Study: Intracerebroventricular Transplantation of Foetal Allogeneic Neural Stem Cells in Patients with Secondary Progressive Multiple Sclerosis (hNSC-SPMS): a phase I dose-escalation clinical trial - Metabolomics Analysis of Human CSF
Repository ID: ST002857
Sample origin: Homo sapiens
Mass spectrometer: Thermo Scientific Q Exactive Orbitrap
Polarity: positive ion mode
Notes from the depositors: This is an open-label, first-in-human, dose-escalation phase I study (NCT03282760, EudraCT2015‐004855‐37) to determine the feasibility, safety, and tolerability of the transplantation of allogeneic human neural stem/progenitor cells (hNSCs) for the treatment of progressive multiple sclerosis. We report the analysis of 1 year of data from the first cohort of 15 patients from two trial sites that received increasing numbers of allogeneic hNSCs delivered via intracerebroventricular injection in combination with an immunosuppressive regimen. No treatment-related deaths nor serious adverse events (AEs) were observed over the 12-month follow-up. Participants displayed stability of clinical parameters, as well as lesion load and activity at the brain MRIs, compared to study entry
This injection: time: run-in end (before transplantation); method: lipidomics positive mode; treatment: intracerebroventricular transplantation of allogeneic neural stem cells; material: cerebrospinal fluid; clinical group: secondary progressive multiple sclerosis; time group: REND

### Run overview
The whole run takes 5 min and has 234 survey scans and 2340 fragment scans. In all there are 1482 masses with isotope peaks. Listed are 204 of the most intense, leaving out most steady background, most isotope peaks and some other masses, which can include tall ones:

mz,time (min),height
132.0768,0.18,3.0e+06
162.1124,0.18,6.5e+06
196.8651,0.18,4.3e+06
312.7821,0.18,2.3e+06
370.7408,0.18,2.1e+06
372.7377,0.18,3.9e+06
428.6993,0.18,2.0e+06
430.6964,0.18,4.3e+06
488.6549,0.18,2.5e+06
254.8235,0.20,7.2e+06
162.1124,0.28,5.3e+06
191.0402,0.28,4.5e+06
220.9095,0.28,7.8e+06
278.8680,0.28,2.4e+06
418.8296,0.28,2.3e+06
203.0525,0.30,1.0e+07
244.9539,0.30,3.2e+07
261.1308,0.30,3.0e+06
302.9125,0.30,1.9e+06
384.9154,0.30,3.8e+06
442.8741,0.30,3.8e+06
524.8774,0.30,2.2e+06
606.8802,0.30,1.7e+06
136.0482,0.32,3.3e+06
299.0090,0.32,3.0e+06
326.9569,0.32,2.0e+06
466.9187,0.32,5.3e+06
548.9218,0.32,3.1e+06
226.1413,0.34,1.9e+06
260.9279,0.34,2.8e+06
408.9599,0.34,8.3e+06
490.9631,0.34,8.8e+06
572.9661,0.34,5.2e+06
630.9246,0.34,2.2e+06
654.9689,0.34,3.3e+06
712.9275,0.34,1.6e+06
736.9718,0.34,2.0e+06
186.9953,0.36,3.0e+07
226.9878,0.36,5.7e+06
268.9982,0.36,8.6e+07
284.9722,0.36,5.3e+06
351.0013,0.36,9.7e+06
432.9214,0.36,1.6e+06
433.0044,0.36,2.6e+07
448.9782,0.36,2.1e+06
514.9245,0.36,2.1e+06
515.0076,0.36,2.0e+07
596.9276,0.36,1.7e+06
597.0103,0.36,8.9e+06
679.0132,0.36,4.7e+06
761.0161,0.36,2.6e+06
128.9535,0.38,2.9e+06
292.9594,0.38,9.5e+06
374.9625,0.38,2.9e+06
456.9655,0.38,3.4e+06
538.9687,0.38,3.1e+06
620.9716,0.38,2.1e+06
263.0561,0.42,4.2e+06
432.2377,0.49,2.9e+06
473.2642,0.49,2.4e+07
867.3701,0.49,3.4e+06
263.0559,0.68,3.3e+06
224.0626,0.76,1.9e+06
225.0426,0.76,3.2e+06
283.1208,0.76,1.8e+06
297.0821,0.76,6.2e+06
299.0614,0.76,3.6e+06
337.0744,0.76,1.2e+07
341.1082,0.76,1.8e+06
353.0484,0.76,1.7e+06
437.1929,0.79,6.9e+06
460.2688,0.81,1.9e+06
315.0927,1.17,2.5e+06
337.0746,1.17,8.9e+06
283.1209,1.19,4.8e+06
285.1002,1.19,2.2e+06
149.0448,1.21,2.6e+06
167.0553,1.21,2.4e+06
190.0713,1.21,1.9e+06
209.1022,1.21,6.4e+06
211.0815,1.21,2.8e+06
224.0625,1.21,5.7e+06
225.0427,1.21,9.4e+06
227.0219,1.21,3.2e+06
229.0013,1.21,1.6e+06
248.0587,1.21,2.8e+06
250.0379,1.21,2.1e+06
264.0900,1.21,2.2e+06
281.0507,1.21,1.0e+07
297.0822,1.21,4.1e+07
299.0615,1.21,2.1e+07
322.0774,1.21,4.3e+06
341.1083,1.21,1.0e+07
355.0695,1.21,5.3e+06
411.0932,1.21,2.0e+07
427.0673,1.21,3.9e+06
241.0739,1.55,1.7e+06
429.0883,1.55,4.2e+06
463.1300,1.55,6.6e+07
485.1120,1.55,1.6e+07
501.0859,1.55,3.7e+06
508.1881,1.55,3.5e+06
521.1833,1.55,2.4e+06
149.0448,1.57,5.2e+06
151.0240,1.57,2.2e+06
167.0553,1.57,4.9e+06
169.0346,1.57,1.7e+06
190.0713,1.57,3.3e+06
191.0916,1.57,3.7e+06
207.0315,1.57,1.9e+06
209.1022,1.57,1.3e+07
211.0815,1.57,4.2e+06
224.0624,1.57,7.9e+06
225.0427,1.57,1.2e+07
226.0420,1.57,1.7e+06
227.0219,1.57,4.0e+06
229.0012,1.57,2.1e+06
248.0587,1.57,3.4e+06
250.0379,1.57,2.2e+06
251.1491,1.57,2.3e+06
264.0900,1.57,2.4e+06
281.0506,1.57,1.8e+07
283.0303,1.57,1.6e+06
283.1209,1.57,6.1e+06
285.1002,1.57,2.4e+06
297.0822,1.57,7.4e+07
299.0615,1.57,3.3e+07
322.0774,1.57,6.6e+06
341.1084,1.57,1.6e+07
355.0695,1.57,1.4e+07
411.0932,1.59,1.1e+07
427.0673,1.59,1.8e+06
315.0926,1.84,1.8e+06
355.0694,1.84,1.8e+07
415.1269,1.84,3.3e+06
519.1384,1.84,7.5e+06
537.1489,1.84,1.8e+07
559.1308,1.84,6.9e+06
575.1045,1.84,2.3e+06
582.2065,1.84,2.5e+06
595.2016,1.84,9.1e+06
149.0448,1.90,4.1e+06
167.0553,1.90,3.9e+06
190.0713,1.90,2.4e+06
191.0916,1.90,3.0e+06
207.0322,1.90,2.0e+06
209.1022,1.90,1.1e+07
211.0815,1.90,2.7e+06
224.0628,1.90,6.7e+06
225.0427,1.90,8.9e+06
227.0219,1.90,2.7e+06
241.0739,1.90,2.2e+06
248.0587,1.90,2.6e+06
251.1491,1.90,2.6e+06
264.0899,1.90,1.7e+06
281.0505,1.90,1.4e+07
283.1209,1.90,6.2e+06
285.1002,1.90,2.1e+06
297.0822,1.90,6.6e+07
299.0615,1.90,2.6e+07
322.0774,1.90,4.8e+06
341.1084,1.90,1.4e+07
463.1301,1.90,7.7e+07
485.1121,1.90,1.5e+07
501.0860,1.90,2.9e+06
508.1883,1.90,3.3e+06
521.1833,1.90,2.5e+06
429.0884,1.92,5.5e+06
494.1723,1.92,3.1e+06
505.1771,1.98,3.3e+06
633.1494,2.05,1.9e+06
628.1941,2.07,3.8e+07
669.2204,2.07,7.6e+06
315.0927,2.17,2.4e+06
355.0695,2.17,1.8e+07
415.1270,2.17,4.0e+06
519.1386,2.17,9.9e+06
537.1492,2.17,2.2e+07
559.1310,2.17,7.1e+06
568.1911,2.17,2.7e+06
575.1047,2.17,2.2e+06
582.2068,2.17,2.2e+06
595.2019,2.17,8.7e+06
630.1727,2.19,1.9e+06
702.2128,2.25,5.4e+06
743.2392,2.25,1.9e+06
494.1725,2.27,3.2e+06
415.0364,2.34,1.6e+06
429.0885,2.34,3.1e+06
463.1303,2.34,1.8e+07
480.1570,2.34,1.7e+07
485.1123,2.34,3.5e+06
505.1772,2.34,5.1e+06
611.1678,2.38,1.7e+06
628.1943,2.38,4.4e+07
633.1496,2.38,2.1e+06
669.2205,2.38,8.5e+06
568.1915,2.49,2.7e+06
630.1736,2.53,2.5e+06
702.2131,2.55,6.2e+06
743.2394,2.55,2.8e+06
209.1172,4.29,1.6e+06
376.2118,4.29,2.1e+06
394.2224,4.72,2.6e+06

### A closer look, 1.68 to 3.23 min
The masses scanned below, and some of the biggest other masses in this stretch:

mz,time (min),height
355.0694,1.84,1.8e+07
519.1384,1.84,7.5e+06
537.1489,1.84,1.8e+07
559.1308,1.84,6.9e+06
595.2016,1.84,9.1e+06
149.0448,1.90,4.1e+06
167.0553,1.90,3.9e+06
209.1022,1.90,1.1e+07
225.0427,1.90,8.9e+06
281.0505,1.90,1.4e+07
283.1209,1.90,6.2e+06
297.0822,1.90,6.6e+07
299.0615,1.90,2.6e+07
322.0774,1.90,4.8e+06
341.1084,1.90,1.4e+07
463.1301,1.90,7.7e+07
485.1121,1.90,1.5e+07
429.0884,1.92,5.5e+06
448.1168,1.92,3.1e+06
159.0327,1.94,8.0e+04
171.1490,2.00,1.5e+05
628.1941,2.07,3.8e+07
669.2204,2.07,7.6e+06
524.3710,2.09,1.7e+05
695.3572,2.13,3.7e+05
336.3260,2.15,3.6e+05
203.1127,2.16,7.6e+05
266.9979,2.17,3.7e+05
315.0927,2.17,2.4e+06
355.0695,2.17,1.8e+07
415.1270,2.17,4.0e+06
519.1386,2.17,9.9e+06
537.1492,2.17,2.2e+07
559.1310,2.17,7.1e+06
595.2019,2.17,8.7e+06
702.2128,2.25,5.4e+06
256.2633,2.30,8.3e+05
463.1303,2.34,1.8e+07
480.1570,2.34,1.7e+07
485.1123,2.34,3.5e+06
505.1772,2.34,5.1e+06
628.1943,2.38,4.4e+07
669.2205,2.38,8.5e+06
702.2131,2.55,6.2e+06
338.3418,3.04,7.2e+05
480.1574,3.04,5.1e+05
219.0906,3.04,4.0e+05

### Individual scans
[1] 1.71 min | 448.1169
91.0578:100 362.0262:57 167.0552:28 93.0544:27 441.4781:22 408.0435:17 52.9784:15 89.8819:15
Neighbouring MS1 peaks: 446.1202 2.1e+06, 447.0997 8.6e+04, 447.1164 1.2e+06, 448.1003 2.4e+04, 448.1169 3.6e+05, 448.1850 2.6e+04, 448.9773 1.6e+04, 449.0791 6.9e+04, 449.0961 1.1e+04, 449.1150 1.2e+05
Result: Formula candidates: C20H22N3O7S+, score 0.09.

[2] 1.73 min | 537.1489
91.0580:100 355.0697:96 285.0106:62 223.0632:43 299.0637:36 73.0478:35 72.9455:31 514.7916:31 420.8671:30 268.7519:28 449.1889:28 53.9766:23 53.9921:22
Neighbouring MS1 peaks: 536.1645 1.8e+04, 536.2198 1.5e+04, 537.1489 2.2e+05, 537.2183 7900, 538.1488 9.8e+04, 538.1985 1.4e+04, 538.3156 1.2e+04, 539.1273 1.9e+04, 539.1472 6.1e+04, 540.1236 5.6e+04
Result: Reads as siloxane background ion.

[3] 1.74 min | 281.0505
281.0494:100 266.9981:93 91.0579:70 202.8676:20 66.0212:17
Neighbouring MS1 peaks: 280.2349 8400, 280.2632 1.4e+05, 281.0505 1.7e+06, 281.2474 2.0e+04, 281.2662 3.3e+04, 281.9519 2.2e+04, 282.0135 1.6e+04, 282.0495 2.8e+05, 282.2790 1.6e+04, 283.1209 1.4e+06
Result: Reads as siloxane background ion. This scan alone may not settle the call.

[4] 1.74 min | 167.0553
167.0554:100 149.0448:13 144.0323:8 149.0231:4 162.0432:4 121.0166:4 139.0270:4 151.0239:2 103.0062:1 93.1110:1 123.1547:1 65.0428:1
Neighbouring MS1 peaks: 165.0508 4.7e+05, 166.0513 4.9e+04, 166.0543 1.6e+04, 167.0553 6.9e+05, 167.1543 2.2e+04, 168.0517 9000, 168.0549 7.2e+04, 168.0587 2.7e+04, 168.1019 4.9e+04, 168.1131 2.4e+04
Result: Tentatively Xylonic acid, O=C(O)C(O)C(O)C(O)CO (C5H10O6, [M+H]+).

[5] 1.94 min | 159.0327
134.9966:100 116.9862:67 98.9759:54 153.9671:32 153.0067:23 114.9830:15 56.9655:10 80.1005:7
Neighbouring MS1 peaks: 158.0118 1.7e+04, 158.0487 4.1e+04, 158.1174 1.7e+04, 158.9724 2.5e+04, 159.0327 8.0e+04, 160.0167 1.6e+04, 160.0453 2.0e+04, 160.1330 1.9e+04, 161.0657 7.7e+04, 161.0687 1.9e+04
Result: Reads as inorganic or metal-containing ion.

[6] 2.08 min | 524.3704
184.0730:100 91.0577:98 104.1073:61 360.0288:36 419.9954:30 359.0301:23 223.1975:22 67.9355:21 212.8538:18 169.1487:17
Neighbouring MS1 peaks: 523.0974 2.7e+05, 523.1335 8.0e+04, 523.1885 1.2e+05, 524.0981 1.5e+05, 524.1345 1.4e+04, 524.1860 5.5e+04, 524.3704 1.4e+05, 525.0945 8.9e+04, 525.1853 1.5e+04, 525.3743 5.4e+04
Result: Composition C26H55NO7P+; not identified further. Some main peaks are unassigned, so the spectrum may be mixed. The spectrum may be mixed.

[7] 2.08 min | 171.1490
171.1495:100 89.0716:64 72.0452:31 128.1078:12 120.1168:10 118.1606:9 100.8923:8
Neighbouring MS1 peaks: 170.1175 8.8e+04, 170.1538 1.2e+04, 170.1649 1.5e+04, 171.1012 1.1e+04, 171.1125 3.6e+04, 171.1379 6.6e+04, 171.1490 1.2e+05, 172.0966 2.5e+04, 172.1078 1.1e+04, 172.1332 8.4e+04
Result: C9H19N2O+; most likely C9H18N2O as [M+H]+. No structure assigned. The spectrum may be mixed.
Peak formulas, by exact mass: 72.0452: C3H6NO+; 89.0716: C3H9N2O+; 128.1078: C7H14NO+; 171.1495: precursor

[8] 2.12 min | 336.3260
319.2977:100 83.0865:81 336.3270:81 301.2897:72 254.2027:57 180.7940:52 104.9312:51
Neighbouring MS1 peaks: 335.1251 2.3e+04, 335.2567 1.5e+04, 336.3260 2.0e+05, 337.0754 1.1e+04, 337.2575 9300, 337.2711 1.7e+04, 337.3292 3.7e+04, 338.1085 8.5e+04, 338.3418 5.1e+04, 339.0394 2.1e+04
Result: Composition C22H42NO+; not identified further. This scan alone may not settle the call.

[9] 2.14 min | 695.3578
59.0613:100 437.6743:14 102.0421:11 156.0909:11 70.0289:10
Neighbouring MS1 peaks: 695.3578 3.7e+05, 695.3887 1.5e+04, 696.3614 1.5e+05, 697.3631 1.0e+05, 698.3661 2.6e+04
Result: Tentative composition C35H57N2O8P2+. This ion alone may not settle the call.
Peak formulas, by exact mass: 59.0613: C2H7N2+; 70.0289: C3H4NO+

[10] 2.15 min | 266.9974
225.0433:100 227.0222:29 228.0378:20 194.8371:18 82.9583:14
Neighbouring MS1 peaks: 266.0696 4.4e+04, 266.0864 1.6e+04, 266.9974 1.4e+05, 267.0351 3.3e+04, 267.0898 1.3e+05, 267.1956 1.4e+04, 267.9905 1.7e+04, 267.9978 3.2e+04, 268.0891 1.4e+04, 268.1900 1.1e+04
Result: Reads as siloxane background ion. This scan alone may not settle the call. The spectrum may be mixed.

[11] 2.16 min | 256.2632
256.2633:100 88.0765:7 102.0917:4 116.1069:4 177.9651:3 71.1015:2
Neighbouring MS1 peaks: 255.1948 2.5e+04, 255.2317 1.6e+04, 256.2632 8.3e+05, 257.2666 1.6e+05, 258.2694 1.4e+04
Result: C16H34NO+; most likely C16H33NO as [M+H]+. No structure assigned.
Structure candidates for C16H33NO [M+H]+, most likely first: Palmitamide, CCCCCCCCCCCCCCCC(N)=O, p=0.36; something else, p=0.64
Peak formulas, by exact mass: 88.0765: C4H10NO+; 102.0917: C5H12NO+; 116.1069: C6H14NO+; 256.2633: precursor

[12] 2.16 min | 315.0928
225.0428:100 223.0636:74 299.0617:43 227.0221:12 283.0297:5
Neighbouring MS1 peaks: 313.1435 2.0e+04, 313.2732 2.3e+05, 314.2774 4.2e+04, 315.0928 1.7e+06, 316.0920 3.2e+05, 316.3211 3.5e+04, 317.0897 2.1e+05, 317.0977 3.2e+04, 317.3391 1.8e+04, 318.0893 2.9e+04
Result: Reads as siloxane background ion.

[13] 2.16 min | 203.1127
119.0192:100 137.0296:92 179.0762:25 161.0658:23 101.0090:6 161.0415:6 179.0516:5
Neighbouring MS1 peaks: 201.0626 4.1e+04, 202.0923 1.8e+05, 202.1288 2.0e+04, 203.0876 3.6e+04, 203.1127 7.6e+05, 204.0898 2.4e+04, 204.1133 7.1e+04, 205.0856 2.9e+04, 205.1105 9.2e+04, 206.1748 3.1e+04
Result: Likely magnesium adduct ion: MgC8H19O4+.

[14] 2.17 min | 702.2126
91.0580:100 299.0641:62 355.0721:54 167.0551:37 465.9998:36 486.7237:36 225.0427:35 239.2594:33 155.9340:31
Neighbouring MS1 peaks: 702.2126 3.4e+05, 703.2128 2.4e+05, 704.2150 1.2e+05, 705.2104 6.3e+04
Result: Reads as siloxane background ion.

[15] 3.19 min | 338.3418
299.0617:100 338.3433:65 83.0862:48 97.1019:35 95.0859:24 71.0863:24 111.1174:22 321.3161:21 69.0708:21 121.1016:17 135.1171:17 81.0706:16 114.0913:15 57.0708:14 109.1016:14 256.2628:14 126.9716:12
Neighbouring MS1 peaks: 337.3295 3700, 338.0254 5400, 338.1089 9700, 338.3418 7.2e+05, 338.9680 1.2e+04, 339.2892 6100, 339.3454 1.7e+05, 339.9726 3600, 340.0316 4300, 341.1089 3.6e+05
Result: Composition C22H44NO+; not identified further. Class: Fatty Acyls.
Peak formulas, by exact mass: 57.0708: C4H9+; 69.0708: C5H9+; 71.0863: C5H11+; 81.0706: C6H9+; 83.0862: C6H11+; 95.0859: C7H11+; 97.1019: C7H13+; 109.1016: C8H13+; 111.1174: C8H15+; 114.0913: C6H12NO+; 121.1016: C9H13+; 135.1171: C10H15+; 321.3161: C22H41O+; 338.3433: precursor

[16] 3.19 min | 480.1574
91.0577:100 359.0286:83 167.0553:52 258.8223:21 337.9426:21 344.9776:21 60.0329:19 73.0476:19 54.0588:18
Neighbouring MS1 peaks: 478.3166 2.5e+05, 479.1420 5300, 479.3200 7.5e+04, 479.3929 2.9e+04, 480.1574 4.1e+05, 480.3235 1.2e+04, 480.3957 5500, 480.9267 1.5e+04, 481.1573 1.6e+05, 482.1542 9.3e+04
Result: Reads as siloxane background ion.

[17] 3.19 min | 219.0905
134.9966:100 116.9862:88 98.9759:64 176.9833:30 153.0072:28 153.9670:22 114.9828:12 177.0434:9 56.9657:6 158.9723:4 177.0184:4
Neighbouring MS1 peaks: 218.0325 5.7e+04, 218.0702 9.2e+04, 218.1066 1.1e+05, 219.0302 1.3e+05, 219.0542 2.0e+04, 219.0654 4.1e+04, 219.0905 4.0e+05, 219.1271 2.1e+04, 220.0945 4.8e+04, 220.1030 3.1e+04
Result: Likely calcium adduct ion: CaC8H19O4+.

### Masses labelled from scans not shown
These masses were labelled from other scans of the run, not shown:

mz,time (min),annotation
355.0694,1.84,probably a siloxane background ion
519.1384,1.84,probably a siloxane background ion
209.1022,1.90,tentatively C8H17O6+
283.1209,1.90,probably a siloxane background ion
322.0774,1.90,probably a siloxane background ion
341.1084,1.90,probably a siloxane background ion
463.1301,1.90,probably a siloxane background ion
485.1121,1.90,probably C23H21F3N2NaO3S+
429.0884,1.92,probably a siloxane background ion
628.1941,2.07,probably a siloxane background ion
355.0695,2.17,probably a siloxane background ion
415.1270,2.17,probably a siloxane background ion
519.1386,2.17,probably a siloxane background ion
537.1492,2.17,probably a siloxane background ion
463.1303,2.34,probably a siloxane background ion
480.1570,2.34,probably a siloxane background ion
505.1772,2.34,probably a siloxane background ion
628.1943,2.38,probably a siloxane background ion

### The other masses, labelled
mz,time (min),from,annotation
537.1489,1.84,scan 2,probably a siloxane background ion
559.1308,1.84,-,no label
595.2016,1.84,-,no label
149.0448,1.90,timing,probably [M+H-H2O]+ of the molecule that gives 167.0553 (tentatively Xylonic acid)
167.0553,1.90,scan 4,"tentatively Xylonic acid, C5H10O6 [M+H]+"
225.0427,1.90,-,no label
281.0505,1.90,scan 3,probably a siloxane background ion
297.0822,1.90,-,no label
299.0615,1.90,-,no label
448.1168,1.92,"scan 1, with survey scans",probably an isotope peak of 445.1195
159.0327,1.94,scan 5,probably an inorganic or metal-containing ion
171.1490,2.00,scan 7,probably C9H18N2O [M+H]+ (the spectrum may be mixed)
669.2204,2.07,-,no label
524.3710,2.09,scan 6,probably C26H55NO7P+ (the spectrum may be mixed)
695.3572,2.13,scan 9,tentatively C35H57N2O8P2+
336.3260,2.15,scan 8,probably C22H42NO+
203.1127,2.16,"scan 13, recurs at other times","probably a magnesium adduct ion (perhaps background, or a peak's tail)"
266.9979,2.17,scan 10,probably a siloxane background ion
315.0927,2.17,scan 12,probably a siloxane background ion
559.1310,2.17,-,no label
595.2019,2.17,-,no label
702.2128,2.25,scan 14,probably a siloxane background ion
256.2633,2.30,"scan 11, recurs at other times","probably C16H33NO [M+H]+ (perhaps background, or a peak's tail)"
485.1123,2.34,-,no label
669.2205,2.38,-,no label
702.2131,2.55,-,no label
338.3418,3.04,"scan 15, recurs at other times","C22H44NO+ (perhaps background, or a peak's tail)"
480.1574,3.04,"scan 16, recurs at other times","probably a siloxane background ion (perhaps background, or a peak's tail)"
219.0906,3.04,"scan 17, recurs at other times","probably a calcium adduct ion (perhaps background, or a peak's tail)"

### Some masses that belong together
- At 1.90 min, 2 masses probably come from one molecule, tentatively Xylonic acid (C5H10O6): 167.0553 [M+H]+ and 149.0448 [M+H-H2O]+.